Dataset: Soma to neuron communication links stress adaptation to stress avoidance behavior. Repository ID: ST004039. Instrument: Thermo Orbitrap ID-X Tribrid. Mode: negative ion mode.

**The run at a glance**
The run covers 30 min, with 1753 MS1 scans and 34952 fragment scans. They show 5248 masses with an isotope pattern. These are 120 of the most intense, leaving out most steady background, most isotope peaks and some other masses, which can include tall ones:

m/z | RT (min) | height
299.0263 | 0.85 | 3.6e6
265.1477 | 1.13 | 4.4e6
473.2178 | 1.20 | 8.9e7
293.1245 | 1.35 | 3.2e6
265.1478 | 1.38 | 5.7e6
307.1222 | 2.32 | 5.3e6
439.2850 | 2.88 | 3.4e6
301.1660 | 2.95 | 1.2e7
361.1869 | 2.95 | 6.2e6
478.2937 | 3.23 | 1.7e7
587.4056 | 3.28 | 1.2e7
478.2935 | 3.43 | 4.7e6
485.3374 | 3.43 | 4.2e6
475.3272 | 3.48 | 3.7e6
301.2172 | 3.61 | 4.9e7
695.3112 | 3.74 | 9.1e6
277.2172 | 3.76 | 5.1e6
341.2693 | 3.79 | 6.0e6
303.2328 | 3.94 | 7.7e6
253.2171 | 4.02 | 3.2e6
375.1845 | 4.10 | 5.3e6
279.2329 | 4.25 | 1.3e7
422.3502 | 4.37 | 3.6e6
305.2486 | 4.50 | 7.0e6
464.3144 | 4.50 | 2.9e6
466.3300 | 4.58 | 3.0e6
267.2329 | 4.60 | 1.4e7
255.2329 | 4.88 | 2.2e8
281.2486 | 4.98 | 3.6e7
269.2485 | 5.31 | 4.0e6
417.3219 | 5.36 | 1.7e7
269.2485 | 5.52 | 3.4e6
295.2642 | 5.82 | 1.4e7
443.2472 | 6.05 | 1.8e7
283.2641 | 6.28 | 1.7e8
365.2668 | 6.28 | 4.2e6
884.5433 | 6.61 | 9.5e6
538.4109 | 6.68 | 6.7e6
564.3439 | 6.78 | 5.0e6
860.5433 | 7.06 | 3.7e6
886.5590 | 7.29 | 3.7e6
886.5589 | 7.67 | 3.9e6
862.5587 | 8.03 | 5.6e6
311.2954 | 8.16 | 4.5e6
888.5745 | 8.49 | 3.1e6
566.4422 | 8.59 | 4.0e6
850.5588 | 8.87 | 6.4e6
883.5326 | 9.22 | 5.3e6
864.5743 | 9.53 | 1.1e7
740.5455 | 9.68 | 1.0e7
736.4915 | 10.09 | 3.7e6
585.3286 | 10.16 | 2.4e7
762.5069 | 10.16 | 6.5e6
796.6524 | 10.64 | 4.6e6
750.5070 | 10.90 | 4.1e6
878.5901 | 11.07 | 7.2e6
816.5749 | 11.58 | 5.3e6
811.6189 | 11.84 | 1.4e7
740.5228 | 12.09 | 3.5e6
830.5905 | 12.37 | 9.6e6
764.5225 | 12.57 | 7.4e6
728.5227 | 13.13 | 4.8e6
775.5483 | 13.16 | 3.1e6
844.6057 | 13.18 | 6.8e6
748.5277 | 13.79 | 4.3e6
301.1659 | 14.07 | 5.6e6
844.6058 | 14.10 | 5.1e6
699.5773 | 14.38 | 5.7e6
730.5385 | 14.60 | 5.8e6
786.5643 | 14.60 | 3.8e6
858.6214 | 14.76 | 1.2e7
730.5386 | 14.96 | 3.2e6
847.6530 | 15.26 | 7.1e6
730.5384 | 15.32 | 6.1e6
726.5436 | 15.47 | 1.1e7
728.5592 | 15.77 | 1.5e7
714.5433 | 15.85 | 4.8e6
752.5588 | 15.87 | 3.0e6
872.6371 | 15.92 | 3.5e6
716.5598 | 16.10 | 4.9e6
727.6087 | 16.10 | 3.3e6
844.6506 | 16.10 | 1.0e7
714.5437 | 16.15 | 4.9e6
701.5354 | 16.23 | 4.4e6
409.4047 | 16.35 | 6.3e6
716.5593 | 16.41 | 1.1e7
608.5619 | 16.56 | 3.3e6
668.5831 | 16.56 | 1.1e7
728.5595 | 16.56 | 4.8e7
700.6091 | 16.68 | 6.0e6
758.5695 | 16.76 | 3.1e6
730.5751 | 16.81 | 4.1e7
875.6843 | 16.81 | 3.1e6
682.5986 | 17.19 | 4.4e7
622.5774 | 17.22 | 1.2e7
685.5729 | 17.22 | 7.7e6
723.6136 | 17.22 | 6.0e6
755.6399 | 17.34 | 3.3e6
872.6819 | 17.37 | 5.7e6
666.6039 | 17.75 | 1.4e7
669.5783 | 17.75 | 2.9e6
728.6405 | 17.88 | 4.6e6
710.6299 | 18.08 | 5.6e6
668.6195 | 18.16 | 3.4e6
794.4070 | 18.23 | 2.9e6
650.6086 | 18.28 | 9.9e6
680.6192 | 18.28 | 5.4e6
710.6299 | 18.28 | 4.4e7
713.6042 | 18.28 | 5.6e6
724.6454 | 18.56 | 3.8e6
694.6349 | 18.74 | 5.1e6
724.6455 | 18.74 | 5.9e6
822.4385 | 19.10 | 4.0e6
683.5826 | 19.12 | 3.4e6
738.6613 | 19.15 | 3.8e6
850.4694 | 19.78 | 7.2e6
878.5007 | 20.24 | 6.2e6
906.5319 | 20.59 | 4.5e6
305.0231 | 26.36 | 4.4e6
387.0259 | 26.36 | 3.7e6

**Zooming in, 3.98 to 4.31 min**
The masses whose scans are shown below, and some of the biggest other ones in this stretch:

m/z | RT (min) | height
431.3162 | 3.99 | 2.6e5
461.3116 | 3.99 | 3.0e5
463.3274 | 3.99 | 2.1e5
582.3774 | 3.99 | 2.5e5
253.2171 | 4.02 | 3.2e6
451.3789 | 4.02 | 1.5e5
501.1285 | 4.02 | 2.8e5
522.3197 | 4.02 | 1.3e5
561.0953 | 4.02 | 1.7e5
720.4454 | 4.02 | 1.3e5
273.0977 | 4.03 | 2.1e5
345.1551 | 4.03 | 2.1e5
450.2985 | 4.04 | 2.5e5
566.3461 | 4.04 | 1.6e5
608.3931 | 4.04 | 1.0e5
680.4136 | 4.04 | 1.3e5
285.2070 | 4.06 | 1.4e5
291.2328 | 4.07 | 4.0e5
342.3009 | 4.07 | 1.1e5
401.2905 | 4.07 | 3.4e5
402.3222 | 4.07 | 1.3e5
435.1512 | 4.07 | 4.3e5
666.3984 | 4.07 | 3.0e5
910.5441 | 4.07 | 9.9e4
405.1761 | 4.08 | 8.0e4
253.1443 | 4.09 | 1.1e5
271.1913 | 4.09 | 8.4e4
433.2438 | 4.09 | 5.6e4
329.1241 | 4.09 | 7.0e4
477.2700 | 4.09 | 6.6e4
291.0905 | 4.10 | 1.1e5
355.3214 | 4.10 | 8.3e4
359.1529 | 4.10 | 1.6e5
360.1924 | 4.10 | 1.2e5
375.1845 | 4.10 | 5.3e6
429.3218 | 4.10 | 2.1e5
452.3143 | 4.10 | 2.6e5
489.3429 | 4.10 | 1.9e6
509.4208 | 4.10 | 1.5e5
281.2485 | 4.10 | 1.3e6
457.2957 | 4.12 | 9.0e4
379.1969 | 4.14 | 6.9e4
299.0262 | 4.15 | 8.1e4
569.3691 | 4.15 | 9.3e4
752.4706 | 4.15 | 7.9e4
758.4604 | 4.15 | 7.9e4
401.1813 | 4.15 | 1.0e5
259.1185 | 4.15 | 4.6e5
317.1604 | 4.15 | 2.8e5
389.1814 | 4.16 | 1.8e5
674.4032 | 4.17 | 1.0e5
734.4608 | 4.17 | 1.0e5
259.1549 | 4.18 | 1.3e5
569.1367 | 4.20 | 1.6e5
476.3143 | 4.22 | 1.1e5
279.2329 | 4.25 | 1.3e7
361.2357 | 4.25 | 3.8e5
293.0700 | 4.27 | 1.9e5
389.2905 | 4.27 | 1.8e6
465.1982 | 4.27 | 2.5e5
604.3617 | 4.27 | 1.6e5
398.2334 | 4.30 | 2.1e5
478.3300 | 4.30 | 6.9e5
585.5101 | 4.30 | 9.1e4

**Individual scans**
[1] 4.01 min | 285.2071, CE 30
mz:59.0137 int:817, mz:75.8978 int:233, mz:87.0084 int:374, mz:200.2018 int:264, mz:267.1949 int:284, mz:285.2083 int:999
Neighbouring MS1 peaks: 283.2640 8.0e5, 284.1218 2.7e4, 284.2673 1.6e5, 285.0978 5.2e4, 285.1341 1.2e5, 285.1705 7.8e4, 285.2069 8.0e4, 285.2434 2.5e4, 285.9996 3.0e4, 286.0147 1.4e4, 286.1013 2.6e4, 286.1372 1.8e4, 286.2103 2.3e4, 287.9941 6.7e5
Ion formula C16H29O4-; adduct and structure open. Confidence 0.94.
Assigned peaks:
285.2083 precursor
87.0084 C3H3O3-
59.0137 C2H3O2-

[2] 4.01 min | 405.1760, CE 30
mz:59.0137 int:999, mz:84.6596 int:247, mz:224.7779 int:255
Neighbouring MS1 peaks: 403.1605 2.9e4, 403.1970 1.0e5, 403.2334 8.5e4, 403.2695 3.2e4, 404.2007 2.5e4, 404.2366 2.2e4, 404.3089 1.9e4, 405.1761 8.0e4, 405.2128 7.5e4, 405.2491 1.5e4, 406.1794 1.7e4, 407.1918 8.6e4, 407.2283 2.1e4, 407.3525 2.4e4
Ion formula C18H29O10-; adduct and structure open. This scan alone may not settle the call. Confidence 0.96. The spectrum may be mixed.
Assigned peaks:
59.0137 C2H3O2-

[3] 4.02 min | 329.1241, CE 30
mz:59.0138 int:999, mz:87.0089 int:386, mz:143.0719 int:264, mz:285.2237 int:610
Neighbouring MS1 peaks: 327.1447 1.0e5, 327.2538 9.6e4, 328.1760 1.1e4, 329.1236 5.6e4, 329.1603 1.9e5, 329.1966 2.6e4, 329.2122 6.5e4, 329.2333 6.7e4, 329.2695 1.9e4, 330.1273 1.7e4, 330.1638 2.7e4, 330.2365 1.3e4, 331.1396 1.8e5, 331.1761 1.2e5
Ion formula C15H21O8-; adduct and structure open. This scan alone may not settle the call. Confidence 0.92. The spectrum may be mixed.
Assigned peaks:
143.0719 C7H11O3-
87.0089 C3H3O3-
59.0138 C2H3O2-

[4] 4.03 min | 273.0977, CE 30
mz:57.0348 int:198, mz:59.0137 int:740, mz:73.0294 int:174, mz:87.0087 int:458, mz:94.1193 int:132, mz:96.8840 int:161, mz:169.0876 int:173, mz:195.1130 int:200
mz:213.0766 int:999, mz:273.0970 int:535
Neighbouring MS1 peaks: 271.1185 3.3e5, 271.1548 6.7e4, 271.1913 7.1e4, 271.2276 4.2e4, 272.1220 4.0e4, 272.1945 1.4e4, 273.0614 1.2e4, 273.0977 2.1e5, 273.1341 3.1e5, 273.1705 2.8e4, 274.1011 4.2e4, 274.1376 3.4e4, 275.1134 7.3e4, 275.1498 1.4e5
Ion formula C12H17O7-; adduct and structure open. Confidence 0.99.
Assigned peaks:
273.0970 precursor
213.0766 C10H13O5-
169.0876 C9H13O3-
87.0087 C3H3O3-
73.0294 C3H5O2-
59.0137 C2H3O2-
57.0348 C3H5O-

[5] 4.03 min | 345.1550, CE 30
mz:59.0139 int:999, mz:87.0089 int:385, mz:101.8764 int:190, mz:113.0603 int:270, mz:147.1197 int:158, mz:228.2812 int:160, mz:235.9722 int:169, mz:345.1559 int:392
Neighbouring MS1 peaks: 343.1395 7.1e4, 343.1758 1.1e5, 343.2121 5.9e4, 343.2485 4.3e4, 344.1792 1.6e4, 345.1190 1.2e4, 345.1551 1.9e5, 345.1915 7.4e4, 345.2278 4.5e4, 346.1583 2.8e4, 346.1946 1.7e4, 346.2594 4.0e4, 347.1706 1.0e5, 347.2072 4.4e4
Ion formula C16H25O8-; adduct and structure open. Confidence 0.97.
Assigned peaks:
345.1559 precursor
113.0603 C6H9O2-
87.0089 C3H3O3-
59.0139 C2H3O2-

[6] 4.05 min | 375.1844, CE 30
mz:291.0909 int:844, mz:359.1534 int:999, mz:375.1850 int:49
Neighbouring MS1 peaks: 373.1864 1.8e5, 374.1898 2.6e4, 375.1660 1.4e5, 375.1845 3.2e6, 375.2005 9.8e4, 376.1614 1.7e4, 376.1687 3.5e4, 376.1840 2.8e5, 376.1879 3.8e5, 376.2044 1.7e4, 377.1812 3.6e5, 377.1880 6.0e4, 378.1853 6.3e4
Tentative formulas, best first: C18H31O6S- 0.39. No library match.

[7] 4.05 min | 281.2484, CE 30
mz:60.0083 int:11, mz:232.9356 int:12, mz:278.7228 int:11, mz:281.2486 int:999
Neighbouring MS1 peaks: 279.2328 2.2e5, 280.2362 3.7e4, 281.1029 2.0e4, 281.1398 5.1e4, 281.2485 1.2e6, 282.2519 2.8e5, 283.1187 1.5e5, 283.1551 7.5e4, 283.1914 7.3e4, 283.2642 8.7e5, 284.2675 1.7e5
Ion formula probably C18H33O2-. This scan alone may not settle the call.

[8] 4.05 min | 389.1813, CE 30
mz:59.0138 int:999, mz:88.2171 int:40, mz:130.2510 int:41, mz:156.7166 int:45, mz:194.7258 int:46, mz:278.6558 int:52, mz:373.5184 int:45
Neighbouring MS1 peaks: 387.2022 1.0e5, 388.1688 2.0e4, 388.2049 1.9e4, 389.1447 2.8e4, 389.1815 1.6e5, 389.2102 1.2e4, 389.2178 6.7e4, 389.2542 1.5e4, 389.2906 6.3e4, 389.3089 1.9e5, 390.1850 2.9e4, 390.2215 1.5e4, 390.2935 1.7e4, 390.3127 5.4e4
Ion formula C18H29O9-; adduct and structure open. This scan alone may not settle the call. Confidence 0.96. The spectrum may be mixed.
Assigned peaks:
59.0138 C2H3O2-

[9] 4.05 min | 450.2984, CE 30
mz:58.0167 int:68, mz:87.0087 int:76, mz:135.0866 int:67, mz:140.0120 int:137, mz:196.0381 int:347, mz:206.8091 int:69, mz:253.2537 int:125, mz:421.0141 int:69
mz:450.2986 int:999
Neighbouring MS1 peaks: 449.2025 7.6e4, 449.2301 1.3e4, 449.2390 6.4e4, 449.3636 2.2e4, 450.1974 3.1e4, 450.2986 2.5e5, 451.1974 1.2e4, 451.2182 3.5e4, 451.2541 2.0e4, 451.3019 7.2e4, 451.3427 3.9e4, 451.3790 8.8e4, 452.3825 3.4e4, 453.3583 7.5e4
Ion formula C22H45NO6P-; adduct and structure open. Confidence 0.98. Class: Glycerophospholipids. This scan alone may not settle the call.
Assigned peaks:
450.2986 precursor
253.2537 C17H33O-
196.0381 C5H11NO5P-
140.0120 C2H7NO4P-
87.0087 C3H3O3-

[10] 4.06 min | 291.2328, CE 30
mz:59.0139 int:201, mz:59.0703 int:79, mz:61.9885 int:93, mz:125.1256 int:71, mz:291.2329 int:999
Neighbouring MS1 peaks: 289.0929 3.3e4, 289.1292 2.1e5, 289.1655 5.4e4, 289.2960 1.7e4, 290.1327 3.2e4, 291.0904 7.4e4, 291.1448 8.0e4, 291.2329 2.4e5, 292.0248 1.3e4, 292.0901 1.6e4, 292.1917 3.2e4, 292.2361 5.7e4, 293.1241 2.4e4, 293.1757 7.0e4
Ion formula C19H31O2-; adduct and structure open. This scan alone may not settle the call.

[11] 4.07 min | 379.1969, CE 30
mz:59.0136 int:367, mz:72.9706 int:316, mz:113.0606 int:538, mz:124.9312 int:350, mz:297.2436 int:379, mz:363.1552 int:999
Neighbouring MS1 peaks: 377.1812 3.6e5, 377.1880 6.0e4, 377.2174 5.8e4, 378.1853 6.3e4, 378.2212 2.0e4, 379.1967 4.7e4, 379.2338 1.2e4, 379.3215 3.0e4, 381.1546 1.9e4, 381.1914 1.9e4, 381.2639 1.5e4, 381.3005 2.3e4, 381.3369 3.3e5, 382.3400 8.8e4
Ion formula probably C17H31O9-. This ion alone may not settle the call. Much of the strong signal is not assigned to this ion.

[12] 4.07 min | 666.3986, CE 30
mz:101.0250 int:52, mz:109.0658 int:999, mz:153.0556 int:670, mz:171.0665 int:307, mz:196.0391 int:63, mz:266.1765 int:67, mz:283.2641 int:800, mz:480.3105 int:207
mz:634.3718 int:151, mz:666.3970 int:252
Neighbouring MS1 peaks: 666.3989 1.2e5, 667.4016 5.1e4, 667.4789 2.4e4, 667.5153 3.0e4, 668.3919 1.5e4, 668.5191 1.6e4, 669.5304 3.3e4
Formula: undetermined. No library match.

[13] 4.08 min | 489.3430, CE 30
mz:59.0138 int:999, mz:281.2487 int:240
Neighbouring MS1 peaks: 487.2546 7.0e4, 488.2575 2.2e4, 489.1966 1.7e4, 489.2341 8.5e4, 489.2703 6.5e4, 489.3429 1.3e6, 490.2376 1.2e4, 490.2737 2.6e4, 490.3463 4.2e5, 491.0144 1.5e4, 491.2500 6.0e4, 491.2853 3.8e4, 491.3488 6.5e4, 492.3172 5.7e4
Ion formula probably C26H49O8-. This scan alone may not settle the call. Confidence 0.77.
Assigned peaks:
281.2487 C18H33O2-
59.0138 C2H3O2-

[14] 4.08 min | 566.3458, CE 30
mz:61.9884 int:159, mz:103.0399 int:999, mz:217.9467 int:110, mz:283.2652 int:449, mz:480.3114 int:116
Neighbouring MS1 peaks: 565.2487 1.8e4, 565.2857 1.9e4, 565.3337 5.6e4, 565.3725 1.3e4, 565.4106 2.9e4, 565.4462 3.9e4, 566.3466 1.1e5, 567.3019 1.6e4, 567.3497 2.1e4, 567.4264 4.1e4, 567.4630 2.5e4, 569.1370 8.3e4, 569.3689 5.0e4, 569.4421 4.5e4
Ion formula probably C27H53NO9P-. Confidence 0.56.
Assigned peaks:
103.0399 C4H7O3-

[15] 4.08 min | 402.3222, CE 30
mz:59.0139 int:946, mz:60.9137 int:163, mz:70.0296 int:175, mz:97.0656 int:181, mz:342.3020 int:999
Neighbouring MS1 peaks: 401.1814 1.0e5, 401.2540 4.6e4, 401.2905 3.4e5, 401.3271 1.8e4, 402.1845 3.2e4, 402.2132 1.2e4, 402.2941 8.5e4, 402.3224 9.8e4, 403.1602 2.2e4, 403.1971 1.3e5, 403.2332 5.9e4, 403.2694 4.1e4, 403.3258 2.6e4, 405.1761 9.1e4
Ion formula C22H44NO5-; adduct and structure open. Confidence 0.94.
Assigned peaks:
342.3020 C20H40NO3-
97.0656 C6H9O-
70.0296 C3H4NO-
59.0139 C2H3O2-

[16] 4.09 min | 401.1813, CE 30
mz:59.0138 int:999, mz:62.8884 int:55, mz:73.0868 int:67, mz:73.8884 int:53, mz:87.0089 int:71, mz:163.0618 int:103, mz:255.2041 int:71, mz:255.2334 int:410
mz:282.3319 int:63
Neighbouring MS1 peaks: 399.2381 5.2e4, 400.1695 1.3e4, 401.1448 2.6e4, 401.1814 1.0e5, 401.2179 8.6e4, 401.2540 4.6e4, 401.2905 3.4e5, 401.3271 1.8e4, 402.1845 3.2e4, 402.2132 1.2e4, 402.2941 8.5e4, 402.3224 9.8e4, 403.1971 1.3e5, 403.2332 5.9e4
Ion formula probably C19H29O9-. This scan alone may not settle the call. Confidence 0.87. The spectrum may be mixed.
Assigned peaks:
163.0618 C6H11O5-
87.0089 C3H3O3-
59.0138 C2H3O2-

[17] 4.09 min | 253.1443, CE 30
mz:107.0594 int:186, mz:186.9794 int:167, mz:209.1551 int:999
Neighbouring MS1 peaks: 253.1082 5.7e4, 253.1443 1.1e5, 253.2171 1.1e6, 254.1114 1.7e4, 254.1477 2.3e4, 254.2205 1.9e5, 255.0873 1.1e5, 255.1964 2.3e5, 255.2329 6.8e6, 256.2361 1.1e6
C14H21O4-; most likely C14H22O4 as [M-H]-. No structure assigned. Confidence 0.86. The spectrum may be mixed.
Ranked candidates for C14H22O4 [M-H]-:
0.26 C=C1C(=O)OC(CCCCCCCC)C1C(=O)O
0.03 4-methyl-2-octyl-5-oxo-2H-furan-3-carboxylic acid, CCCCCCCCC1OC(=O)C(C)=C1C(=O)O
0.71 something else
Assigned peaks:
209.1551 C13H21O2-

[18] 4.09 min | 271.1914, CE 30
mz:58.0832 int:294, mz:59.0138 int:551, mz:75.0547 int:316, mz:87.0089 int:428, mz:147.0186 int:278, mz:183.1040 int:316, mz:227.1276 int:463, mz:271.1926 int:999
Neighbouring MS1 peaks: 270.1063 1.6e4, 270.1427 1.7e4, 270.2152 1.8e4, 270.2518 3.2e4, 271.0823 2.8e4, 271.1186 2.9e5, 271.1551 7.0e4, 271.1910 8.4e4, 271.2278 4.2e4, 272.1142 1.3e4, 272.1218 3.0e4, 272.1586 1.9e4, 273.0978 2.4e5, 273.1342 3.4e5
Ion formula C15H27O4-; adduct and structure open. This scan alone may not settle the call. The spectrum may be mixed.

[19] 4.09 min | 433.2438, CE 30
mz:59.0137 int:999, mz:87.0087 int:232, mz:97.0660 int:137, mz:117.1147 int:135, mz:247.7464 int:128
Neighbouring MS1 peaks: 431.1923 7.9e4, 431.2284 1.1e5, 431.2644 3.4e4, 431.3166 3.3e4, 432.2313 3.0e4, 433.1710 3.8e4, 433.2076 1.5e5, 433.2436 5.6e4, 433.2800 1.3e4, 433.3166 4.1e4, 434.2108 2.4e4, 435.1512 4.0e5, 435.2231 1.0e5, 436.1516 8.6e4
Ion formula probably C21H37O9-. Confidence 0.85. The spectrum may be mixed.
Assigned peaks:
97.0660 C6H9O-
87.0087 C3H3O3-
59.0137 C2H3O2-

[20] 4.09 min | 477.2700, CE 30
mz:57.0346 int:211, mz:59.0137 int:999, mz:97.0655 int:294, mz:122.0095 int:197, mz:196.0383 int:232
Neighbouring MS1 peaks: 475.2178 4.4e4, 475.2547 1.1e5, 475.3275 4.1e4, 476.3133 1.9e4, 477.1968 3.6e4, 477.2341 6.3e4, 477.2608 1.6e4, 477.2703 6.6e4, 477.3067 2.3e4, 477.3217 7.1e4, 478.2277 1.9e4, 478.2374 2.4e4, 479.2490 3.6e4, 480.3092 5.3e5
Formula: undetermined. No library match. The spectrum may be mixed.

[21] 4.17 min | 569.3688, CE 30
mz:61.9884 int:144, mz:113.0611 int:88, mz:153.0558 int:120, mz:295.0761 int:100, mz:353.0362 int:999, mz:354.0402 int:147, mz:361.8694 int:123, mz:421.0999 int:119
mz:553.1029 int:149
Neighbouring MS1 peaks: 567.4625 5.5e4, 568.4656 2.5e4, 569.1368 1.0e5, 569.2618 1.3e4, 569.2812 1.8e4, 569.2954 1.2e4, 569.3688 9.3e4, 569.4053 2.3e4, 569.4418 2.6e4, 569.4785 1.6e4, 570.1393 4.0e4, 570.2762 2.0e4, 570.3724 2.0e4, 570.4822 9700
Formula: undetermined. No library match. The spectrum may be mixed.

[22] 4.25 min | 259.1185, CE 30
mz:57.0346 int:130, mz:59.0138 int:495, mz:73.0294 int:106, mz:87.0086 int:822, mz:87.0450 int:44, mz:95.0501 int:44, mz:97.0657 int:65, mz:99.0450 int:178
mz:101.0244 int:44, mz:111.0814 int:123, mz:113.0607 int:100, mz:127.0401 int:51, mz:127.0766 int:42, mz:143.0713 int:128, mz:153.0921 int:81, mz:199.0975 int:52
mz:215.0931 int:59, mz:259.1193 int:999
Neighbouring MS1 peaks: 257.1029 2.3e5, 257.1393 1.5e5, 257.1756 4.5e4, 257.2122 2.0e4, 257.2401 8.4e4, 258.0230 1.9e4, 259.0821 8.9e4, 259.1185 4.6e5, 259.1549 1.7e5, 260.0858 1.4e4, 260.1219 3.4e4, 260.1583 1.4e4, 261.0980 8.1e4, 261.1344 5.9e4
Ion formula C12H19O6-; adduct and structure open. Confidence 1.00.
Assigned peaks:
259.1193 precursor
215.0931 C10H15O5-
199.0975 C10H15O4-
153.0921 C9H13O2-
143.0713 C7H11O3-
127.0766 C7H11O2-
127.0401 C6H7O3-
113.0607 C6H9O2-
111.0814 C7H11O-
101.0244 C4H5O3-
99.0450 C5H7O2-
97.0657 C6H9O-
95.0501 C6H7O-
87.0450 C4H7O2-
87.0086 C3H3O3-
73.0294 C3H5O2-
59.0138 C2H3O2-
57.0346 C3H5O-

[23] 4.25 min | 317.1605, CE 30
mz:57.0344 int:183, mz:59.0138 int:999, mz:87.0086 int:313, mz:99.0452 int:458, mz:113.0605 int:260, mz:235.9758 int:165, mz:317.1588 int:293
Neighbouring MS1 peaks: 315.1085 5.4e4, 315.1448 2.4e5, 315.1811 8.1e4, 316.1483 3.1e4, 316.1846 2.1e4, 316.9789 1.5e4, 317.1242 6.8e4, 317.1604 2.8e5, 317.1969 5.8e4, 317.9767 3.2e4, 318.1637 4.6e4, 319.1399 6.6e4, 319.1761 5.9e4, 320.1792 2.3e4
Ion formula C15H25O7-; adduct and structure open. Confidence 0.92.
Assigned peaks:
317.1588 precursor
113.0605 C6H9O2-
99.0452 C5H7O2-
87.0086 C3H3O3-
59.0138 C2H3O2-
57.0344 C3H5O-

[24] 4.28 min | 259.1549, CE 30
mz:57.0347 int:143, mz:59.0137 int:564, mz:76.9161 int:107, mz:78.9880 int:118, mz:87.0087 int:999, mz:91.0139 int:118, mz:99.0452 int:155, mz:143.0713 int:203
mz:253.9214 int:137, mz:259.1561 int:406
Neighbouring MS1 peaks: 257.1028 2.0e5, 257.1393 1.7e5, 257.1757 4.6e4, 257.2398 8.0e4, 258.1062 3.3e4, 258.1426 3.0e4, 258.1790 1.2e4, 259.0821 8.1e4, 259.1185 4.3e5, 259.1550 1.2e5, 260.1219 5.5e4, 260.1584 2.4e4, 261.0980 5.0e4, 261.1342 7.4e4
Ion formula C13H23O5-; adduct and structure open. Confidence 1.00.
Assigned peaks:
259.1561 precursor
143.0713 C7H11O3-
99.0452 C5H7O2-
87.0087 C3H3O3-
59.0137 C2H3O2-
57.0347 C3H5O-

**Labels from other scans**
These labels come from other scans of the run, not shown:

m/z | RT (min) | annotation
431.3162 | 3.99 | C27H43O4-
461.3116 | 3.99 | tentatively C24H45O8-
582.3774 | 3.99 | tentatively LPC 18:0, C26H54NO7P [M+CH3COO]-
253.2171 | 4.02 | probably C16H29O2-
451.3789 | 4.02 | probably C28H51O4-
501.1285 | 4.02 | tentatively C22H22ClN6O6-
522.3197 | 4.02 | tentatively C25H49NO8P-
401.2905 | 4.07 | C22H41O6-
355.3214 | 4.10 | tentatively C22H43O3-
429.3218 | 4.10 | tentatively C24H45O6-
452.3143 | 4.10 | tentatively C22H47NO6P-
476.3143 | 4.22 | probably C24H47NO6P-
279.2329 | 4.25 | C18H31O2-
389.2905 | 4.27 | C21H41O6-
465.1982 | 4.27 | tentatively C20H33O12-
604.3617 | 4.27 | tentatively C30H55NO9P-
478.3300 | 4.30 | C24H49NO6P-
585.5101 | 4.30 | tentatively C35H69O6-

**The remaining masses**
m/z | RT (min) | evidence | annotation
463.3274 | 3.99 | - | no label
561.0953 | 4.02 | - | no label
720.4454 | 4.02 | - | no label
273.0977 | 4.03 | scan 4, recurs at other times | C12H17O7- (perhaps background, or a peak's tail)
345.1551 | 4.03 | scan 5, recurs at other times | C16H25O8- (perhaps background, or a peak's tail)
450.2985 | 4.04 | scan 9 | probably C22H45NO6P-
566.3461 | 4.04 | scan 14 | tentatively C27H53NO9P-
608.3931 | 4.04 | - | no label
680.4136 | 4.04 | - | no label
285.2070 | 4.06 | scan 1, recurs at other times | C16H29O4- (perhaps background, or a peak's tail)
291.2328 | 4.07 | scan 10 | probably C19H31O2-
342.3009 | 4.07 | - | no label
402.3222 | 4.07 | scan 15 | C22H44NO5-
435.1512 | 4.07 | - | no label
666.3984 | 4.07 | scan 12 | no label
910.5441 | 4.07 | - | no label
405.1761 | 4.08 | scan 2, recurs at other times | probably C18H29O10- (the spectrum may be mixed) (perhaps background, or a peak's tail)
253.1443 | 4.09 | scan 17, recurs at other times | probably C14H22O4 [M-H]- (the spectrum may be mixed) (perhaps background, or a peak's tail)
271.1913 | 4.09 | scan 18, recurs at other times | probably C15H27O4- (the spectrum may be mixed) (perhaps background, or a peak's tail)
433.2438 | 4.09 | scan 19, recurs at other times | tentatively C21H37O9- (the spectrum may be mixed) (perhaps background, or a peak's tail)
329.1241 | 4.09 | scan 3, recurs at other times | probably C15H21O8- (the spectrum may be mixed) (perhaps background, or a peak's tail)
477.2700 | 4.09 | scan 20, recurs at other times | no label (perhaps background, or a peak's tail)
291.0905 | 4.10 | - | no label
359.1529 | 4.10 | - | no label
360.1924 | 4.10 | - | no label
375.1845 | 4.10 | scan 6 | no label
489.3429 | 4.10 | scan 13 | tentatively C26H49O8-
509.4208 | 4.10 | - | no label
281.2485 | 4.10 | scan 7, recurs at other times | tentatively C18H33O2- (perhaps background, or a peak's tail)
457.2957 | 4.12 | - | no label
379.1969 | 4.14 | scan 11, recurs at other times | tentatively C17H31O9- (the spectrum may be mixed) (perhaps background, or a peak's tail)
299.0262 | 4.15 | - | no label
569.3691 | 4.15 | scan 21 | no label
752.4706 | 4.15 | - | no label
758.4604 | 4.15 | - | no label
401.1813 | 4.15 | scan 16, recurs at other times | tentatively C19H29O9- (the spectrum may be mixed) (perhaps background, or a peak's tail)
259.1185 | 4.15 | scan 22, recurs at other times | C12H19O6- (perhaps background, or a peak's tail)
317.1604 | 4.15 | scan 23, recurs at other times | C15H25O7- (perhaps background, or a peak's tail)
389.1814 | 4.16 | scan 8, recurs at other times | probably C18H29O9- (the spectrum may be mixed) (perhaps background, or a peak's tail)
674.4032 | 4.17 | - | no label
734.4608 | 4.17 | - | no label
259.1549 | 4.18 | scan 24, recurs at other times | C13H23O5- (perhaps background, or a peak's tail)
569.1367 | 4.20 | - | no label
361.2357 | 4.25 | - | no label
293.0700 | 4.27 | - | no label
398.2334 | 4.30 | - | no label